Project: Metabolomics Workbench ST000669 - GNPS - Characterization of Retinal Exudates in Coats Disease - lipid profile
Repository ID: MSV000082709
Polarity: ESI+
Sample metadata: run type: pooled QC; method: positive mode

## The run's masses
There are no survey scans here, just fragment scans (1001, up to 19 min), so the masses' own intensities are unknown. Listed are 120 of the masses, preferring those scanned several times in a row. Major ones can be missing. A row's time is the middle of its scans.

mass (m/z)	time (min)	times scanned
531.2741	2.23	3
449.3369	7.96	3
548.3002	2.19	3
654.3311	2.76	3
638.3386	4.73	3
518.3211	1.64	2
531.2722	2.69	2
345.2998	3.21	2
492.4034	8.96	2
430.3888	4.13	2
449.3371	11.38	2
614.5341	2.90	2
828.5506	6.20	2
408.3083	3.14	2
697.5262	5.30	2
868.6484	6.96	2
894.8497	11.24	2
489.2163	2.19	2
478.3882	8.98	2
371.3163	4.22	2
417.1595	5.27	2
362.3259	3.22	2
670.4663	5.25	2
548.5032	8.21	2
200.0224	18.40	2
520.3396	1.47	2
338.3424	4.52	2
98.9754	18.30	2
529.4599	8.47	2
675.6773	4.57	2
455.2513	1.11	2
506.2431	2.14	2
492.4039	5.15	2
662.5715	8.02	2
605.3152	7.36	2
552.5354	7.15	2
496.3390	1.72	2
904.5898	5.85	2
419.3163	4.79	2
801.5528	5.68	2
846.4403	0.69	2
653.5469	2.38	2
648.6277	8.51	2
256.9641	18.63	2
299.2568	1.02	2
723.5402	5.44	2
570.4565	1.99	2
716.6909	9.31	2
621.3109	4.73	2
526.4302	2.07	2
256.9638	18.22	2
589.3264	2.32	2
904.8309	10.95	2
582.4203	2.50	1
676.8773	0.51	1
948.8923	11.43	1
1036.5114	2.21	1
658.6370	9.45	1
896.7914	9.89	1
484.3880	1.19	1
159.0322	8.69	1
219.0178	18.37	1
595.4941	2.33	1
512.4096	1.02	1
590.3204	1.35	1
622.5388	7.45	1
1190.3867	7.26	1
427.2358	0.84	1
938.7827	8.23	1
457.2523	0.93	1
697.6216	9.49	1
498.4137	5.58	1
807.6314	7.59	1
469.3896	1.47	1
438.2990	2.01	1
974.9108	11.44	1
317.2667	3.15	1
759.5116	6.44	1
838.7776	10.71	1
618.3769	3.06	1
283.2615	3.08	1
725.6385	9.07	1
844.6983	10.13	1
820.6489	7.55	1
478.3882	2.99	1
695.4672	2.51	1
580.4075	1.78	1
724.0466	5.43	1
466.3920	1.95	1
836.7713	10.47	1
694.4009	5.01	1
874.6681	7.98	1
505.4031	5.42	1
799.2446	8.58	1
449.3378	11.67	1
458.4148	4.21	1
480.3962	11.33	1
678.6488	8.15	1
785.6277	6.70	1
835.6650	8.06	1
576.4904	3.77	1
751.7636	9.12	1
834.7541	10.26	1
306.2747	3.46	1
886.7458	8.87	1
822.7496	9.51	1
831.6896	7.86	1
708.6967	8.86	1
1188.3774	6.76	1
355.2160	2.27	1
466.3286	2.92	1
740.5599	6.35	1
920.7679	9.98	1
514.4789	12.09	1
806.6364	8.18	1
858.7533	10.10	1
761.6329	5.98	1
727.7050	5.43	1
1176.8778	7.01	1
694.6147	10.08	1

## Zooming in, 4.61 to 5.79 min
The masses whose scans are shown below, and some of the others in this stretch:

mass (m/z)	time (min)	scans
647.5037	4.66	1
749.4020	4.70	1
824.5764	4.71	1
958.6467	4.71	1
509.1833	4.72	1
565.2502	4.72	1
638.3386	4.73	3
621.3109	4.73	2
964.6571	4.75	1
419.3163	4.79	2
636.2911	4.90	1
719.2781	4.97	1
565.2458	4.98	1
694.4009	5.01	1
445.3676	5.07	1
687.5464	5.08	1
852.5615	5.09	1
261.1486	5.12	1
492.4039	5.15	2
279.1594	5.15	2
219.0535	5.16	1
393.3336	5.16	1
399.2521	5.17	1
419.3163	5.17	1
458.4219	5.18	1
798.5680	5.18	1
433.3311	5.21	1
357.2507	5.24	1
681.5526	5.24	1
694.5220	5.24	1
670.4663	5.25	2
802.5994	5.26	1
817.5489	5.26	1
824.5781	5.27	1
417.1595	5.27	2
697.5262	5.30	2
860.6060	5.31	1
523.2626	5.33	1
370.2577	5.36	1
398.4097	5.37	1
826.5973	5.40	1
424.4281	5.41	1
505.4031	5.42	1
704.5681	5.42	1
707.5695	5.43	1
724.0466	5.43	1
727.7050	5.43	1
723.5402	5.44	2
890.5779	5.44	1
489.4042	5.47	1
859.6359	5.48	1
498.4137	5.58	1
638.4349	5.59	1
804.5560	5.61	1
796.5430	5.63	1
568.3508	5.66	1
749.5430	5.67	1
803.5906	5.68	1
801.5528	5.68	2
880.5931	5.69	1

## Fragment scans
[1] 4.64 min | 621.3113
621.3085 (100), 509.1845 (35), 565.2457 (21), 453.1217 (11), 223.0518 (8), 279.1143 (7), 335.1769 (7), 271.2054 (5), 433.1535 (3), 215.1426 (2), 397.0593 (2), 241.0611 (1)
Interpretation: Ion C33H51O7P2+, likely [M+H]+ of C33H50O7P2; structure open. Likely class: Benzene and substituted derivatives.
Peaks:
  215.1426: C15H19O+
  223.0518: C11H12O3P+
  271.2054: C19H27O+
  279.1143: C15H20O3P+
  335.1769: C19H28O3P+
  397.0593: C17H19O7P2+
  433.1535: C19H31O7P2+
  453.1217: C21H27O7P2+
  509.1845: C25H35O7P2+
  565.2457: C29H43O7P2+ (C4H8 lost)
  621.3085: C33H51O7P2+ precursor

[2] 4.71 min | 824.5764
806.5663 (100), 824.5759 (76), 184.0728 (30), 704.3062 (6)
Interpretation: A weak lead: PC 38:5;O, C46H82NO9P, [M+H]+.
Peaks:
  184.0728: C5H15NO4P+
  806.5663: C46H81NO8P+ (H2O lost)
  824.5759: C46H83NO9P+ precursor

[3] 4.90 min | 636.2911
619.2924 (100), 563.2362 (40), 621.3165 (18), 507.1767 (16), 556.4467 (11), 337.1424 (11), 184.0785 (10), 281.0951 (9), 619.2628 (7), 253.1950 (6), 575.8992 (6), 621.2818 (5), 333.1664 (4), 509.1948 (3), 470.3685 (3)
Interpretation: Tentative formulas, best first: C35H46N3O4S2+, score 0.11.

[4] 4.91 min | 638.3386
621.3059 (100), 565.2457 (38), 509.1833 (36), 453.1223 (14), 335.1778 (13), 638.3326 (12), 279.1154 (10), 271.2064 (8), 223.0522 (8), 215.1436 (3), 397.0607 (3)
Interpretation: This mass peaks at the same time as that of scan 1, and together they fit one molecule, C33H50O7P2, as [M+H]+ there and [M+NH4]+ here. The ion is then C33H54NO7P2+.
Possible structures for C33H50O7P2 [M+NH4]+ (probability):
  CC(C)(C)c1ccc(OP2OCC3(CO2)COP(=O)(Oc2ccc(C(C)(C)C)cc2C(C)(C)C)OC3)c(C(C)(C)C)c1 0.39
  none of these 0.61
Peaks:
  223.0522: C11H12O3P+
  271.2064: C19H27O+
  453.1223: C21H27O7P2+
  509.1833: C25H35O7P2+
  565.2457: C29H43O7P2+ (C4H11N lost)
  638.3326: C33H54NO7P2+ precursor

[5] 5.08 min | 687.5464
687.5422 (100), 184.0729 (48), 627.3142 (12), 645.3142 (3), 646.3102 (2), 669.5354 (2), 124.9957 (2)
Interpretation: [M+H]+ of SM 33:2;O2, C38H75N2O6P (rule-based lipid annotation).
Peaks:
  184.0729: C5H15NO4P+
  669.5354: C38H74N2O5P+ (H2O lost)
  687.5422: C38H76N2O6P+ precursor

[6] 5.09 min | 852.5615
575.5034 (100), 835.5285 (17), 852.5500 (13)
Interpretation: Fragments are those of a phosphatidylinositol. Mass fits PI 34:2, C43H79O13P, as [M+NH4]+.
Peaks:
  575.5034: C37H67O4+
  835.5285: C43H80O13P+ (NH3 lost)
  852.5500: C43H83NO13P+ precursor

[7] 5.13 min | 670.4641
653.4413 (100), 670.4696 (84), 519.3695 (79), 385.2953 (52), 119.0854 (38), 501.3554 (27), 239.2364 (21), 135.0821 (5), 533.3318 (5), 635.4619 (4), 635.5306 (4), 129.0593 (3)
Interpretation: Tentative composition C40H64NO7+.
Peaks:
  119.0854: C9H11+
  239.2364: C16H31O+
  385.2953: C22H41O5+
  501.3554: C31H49O5+
  519.3695: C31H51O6+
  653.4413: C40H61O7+ (NH3 lost)
  670.4696: C40H64NO7+ precursor

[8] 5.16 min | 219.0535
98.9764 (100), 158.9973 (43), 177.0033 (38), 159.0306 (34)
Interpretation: Likely metal adduct ion.

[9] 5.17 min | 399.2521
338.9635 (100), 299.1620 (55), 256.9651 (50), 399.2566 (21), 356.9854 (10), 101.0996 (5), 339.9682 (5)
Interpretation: Tentative composition C18H40O7P+. Much of the strong signal is not assigned to this ion.

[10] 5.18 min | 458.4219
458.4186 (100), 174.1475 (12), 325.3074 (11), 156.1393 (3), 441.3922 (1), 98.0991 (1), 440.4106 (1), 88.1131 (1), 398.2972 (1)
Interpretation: Tentative composition C27H56NO4+. A better scan would help confirm this.

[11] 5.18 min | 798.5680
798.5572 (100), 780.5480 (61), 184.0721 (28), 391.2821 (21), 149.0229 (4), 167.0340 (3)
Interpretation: Composition C44H81NO9P+; not identified further.

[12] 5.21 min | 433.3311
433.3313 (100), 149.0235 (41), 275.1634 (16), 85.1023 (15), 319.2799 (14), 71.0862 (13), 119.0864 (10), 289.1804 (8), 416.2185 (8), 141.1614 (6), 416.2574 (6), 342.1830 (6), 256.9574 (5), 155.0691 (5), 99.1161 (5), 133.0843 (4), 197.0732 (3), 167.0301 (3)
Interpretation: Ion C27H45O4+, likely [M+H]+ of C27H44O4; structure open. Likely class: Benzene and substituted derivatives. A better scan would help confirm this.
Peaks:
  71.0862: C5H11+
  99.1161: C7H15+
  119.0864: C9H11+
  149.0235: C8H5O3+
  275.1634: C17H23O3+
  289.1804: C18H25O3+
  433.3313: C27H45O4+ precursor

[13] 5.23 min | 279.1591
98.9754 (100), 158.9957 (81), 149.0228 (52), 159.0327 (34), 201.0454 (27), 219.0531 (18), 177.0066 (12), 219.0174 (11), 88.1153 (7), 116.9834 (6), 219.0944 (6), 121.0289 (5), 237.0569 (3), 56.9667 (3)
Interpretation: Reads as calcium adduct ion (CaC10H27N2O4+).

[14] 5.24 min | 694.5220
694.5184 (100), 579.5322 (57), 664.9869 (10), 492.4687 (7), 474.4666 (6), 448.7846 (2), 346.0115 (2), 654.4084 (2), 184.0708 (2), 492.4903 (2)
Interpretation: Tentative formulas, best first: C38H73NNaO8+, score 0.08.

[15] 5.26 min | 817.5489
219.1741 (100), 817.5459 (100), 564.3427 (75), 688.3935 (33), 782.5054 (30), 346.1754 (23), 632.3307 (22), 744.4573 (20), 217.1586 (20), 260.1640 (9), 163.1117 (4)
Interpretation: Ion C48H73N4O7+, likely [M+NH4]+ of C48H69N3O7; structure open. Likely class: Benzene and substituted derivatives.
Possible structures for C48H69N3O7 [M+NH4]+ (probability):
  CC(C)(C)c1cc(Cn2c(=O)n(Cc3cc(C(C)(C)C)c(O)c(C(C)(C)C)c3)c(=O)n(C(O)c3cc(C(C)(C)C)c(O)c(C(C)(C)C)c3)c2=O)cc(C(C)(C)C)c1O (in silico) 0.12
  CC(C)(C)c1cc(Cn2c(=O)n(Cc3cc(C(C)(C)C)c(O)c(C(C)(C)C)c3)c(=O)n(Cc3cc(C(C)(C)C)c(O)c(C(C)(C)CO)c3)c2=O)cc(C(C)(C)C)c1O (in silico) 0.04
  none of these 0.84
Peaks:
  217.1586: C15H21O+
  219.1741: C15H23O+
  260.1640: C16H22NO2+
  346.1754: C18H24N3O4+
  564.3427: C33H46N3O5+
  632.3307: C36H46N3O7+
  688.3935: C40H54N3O7+
  744.4573: C44H62N3O7+ (C4H11N lost)
  782.5054: C48H68N3O6+ (H2O + NH3 lost)
  817.5459: C48H73N4O7+ precursor

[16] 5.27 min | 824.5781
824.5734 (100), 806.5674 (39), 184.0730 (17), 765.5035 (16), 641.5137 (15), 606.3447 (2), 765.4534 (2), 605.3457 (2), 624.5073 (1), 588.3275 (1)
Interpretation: A weak lead: PC 38:5;O, C46H82NO9P, [M+H]+.
Peaks:
  184.0730: C5H15NO4P+
  765.5035: C43H74O9P+ (C3H9N lost)
  806.5674: C46H81NO8P+ (H2O lost)
  824.5734: C46H83NO9P+ precursor

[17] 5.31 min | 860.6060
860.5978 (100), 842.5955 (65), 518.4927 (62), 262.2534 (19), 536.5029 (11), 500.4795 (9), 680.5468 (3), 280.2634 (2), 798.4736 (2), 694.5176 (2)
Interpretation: Lipid Hex2Cer 18:2;O2/16:0 (C46H85NO13, [M+H]+), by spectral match. Double-bond positions are not determined. Belongs to dihexosylceramide.
Peaks:
  262.2534: C18H32N+
  280.2634: C18H34NO+
  518.4927: C34H64NO2+
  536.5029: C34H66NO3+
  680.5468: C40H74NO7+
  842.5955: C46H84NO12+ (H2O lost)

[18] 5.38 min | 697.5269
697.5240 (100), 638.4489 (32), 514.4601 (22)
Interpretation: Lipid SM 32:1;O2 (C37H75N2O6P, [M+Na]+); chains and positions are not fixed.
Peaks:
  638.4489: C34H66NNaO6P+ (C3H9N lost)
  697.5240: C37H75N2NaO6P+ precursor

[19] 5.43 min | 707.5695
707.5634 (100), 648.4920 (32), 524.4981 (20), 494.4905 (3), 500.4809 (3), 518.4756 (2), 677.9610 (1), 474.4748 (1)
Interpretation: Tentative formulas, best first: C38H80N2O7P+, score 0.11.

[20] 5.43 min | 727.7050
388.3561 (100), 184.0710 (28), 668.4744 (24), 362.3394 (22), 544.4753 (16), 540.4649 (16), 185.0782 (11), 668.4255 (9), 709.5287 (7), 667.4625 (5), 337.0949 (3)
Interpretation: Tentative formulas, best first: C48H91N2O2+, score 0.24.

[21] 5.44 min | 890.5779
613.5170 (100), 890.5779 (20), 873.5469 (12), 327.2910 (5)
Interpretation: Lipid: PI 37:4 (C46H81O13P, [M+NH4]+).
Peaks:
  327.2910: C20H39O3+
  613.5170: C40H69O4+
  873.5469: C46H82O13P+ (NH3 lost)
  890.5779: C46H85NO13P+ precursor

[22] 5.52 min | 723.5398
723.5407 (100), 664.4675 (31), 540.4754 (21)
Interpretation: A weak lead: SM 34:2;O2, C39H77N2O6P, [M+Na]+.
Peaks:
  664.4675: C36H68NNaO6P+ (C3H9N lost)
  723.5407: C39H77N2NaO6P+ precursor

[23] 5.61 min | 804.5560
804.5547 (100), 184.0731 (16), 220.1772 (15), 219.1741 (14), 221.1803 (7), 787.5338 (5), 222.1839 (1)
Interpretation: Fragments are those of a phosphatidylcholine. Mass fits PC 38:7, C46H78NO8P, as [M+H]+. Sum composition; the individual chains are not resolved.
Peaks:
  184.0731: C5H15NO4P+
  219.1741: C15H23O+
  804.5547: C46H79NO8P+ precursor

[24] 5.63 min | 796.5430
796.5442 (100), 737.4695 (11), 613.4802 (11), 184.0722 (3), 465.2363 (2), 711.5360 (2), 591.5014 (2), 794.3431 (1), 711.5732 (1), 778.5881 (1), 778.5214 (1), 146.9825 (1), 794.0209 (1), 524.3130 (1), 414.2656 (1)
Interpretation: Lipid PC 34:2;O (C42H80NO9P, [M+Na]+); chains and positions are not fixed.
Peaks:
  146.9825: C2H5NaO4P+
  465.2363: C23H39NaO6P+
  524.3130: C26H48NNaO6P+
  737.4695: C39H71NaO9P+ (C3H9N lost)
  796.5442: C42H80NNaO9P+ precursor

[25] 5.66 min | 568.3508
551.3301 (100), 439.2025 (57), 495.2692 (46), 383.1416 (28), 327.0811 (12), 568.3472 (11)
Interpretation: Ion C34H51NO4P+, likely [M+NH4]+ of C34H47O4P; structure open.
Possible structures for C34H47O4P [M+NH4]+ (probability):
  bis(2,4-ditert-butylphenyl) phenyl phosphate, CC(C)(C)c1ccc(OP(=O)(Oc2ccccc2)Oc2ccc(C(C)(C)C)cc2C(C)(C)C)c(C(C)(C)C)c1 0.22
  CC(C)(C)c1ccc(OP(=O)(Oc2ccc(C(C)(C)C)cc2)Oc2ccc(C(C)(C)C)cc2C(C)(C)C)cc1 (in silico) 0.12
  none of these 0.66
Peaks:
  383.1416: C22H24O4P+
  439.2025: C26H32O4P+
  551.3301: C34H48O4P+ (NH3 lost)

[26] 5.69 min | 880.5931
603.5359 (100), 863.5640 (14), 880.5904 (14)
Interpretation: Ion C45H87NO13P+, likely [M+NH4]+ of C45H83O13P; structure open. Likely class: Glycerophospholipids.
Peaks:
  603.5359: C39H71O4+
  863.5640: C45H84O13P+ (NH3 lost)
  880.5904: C45H87NO13P+ precursor

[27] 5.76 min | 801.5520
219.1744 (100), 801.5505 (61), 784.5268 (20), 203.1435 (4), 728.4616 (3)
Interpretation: Tentatively Irganox 3114, CC(C)(C)c1cc(Cn2c(=O)n(Cc3cc(C(C)(C)C)c(O)c(C(C)(C)C)c3)c(=O)n(Cc3cc(C(C)(C)C)c(O)c(C(C)(C)C)c3)c2=O)cc(C(C)(C)C)c1O (C48H69N3O6, [M+NH4]+). Likely class: Benzene and substituted derivatives.
Possible structures for C48H69N3O6 [M+NH4]+ (probability):
  Irganox 3114, CC(C)(C)c1cc(Cn2c(=O)n(Cc3cc(C(C)(C)C)c(O)c(C(C)(C)C)c3)c(=O)n(Cc3cc(C(C)(C)C)c(O)c(C(C)(C)C)c3)c2=O)cc(C(C)(C)C)c1O 0.65
  none of these 0.35
Peaks:
  219.1744: C15H23O+
  784.5268: C48H70N3O6+ (NH3 lost)
  801.5505: C48H73N4O6+ precursor

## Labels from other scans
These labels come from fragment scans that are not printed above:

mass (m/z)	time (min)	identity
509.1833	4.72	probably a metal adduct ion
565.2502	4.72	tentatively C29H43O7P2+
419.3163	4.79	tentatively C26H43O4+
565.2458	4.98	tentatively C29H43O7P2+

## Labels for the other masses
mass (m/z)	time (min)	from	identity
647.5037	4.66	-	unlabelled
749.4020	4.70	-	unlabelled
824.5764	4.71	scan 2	tentatively PC 38:5;O, C46H82NO9P [M+H]+
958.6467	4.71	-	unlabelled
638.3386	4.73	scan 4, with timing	probably [M+NH4]+ of the molecule that gives 621.3109 (C33H50O7P2)
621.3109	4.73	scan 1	probably C33H50O7P2 [M+H]+
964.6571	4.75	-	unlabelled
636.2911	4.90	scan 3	unlabelled
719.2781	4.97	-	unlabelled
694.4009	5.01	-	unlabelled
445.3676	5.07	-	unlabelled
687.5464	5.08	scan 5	SM 33:2;O2, C38H75N2O6P [M+H]+
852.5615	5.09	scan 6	PI 34:2, C43H79O13P [M+NH4]+
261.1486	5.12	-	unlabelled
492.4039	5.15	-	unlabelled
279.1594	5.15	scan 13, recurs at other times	probably a calcium adduct ion (perhaps background, or a peak's tail)
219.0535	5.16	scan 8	probably a metal adduct ion
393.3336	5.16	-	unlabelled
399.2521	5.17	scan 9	tentatively C18H40O7P+ (the spectrum may be mixed)
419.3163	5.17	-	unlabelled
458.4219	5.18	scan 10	tentatively C27H56NO4+
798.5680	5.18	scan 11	probably C44H81NO9P+
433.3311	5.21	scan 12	probably C27H44O4 [M+H]+
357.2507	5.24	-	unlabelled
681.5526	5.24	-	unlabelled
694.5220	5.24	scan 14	unlabelled
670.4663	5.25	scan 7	tentatively C40H64NO7+
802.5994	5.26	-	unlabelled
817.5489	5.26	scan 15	probably C48H69N3O7 [M+NH4]+
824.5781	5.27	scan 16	tentatively PC 38:5;O, C46H82NO9P [M+H]+
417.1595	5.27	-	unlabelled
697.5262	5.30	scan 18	SM 32:1;O2, C37H75N2O6P [M+Na]+
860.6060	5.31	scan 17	putatively Hex2Cer 18:2;O2/16:0, C46H85NO13 [M+H]+
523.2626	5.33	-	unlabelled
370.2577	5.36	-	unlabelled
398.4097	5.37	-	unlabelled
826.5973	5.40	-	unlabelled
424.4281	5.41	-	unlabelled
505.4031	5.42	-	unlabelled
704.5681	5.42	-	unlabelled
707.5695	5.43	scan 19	unlabelled
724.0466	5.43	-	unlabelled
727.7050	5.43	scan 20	unlabelled
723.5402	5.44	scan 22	tentatively SM 34:2;O2, C39H77N2O6P [M+Na]+
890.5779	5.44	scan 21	PI 37:4, C46H81O13P [M+NH4]+
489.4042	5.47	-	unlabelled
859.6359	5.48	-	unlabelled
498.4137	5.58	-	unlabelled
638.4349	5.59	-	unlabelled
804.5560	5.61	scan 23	PC 38:7, C46H78NO8P [M+H]+
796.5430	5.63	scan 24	PC 34:2;O, C42H80NO9P [M+Na]+
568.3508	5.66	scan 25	probably C34H47O4P [M+NH4]+
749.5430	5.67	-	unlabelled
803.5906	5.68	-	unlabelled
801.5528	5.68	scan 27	tentatively Irganox 3114, C48H69N3O6 [M+NH4]+, usually a lab contaminant
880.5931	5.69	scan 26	probably C45H83O13P [M+NH4]+

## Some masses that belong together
- At 4.73 min, 2 masses probably come from one molecule, C33H50O7P2: 621.3109 [M+H]+ and 638.3386 [M+NH4]+.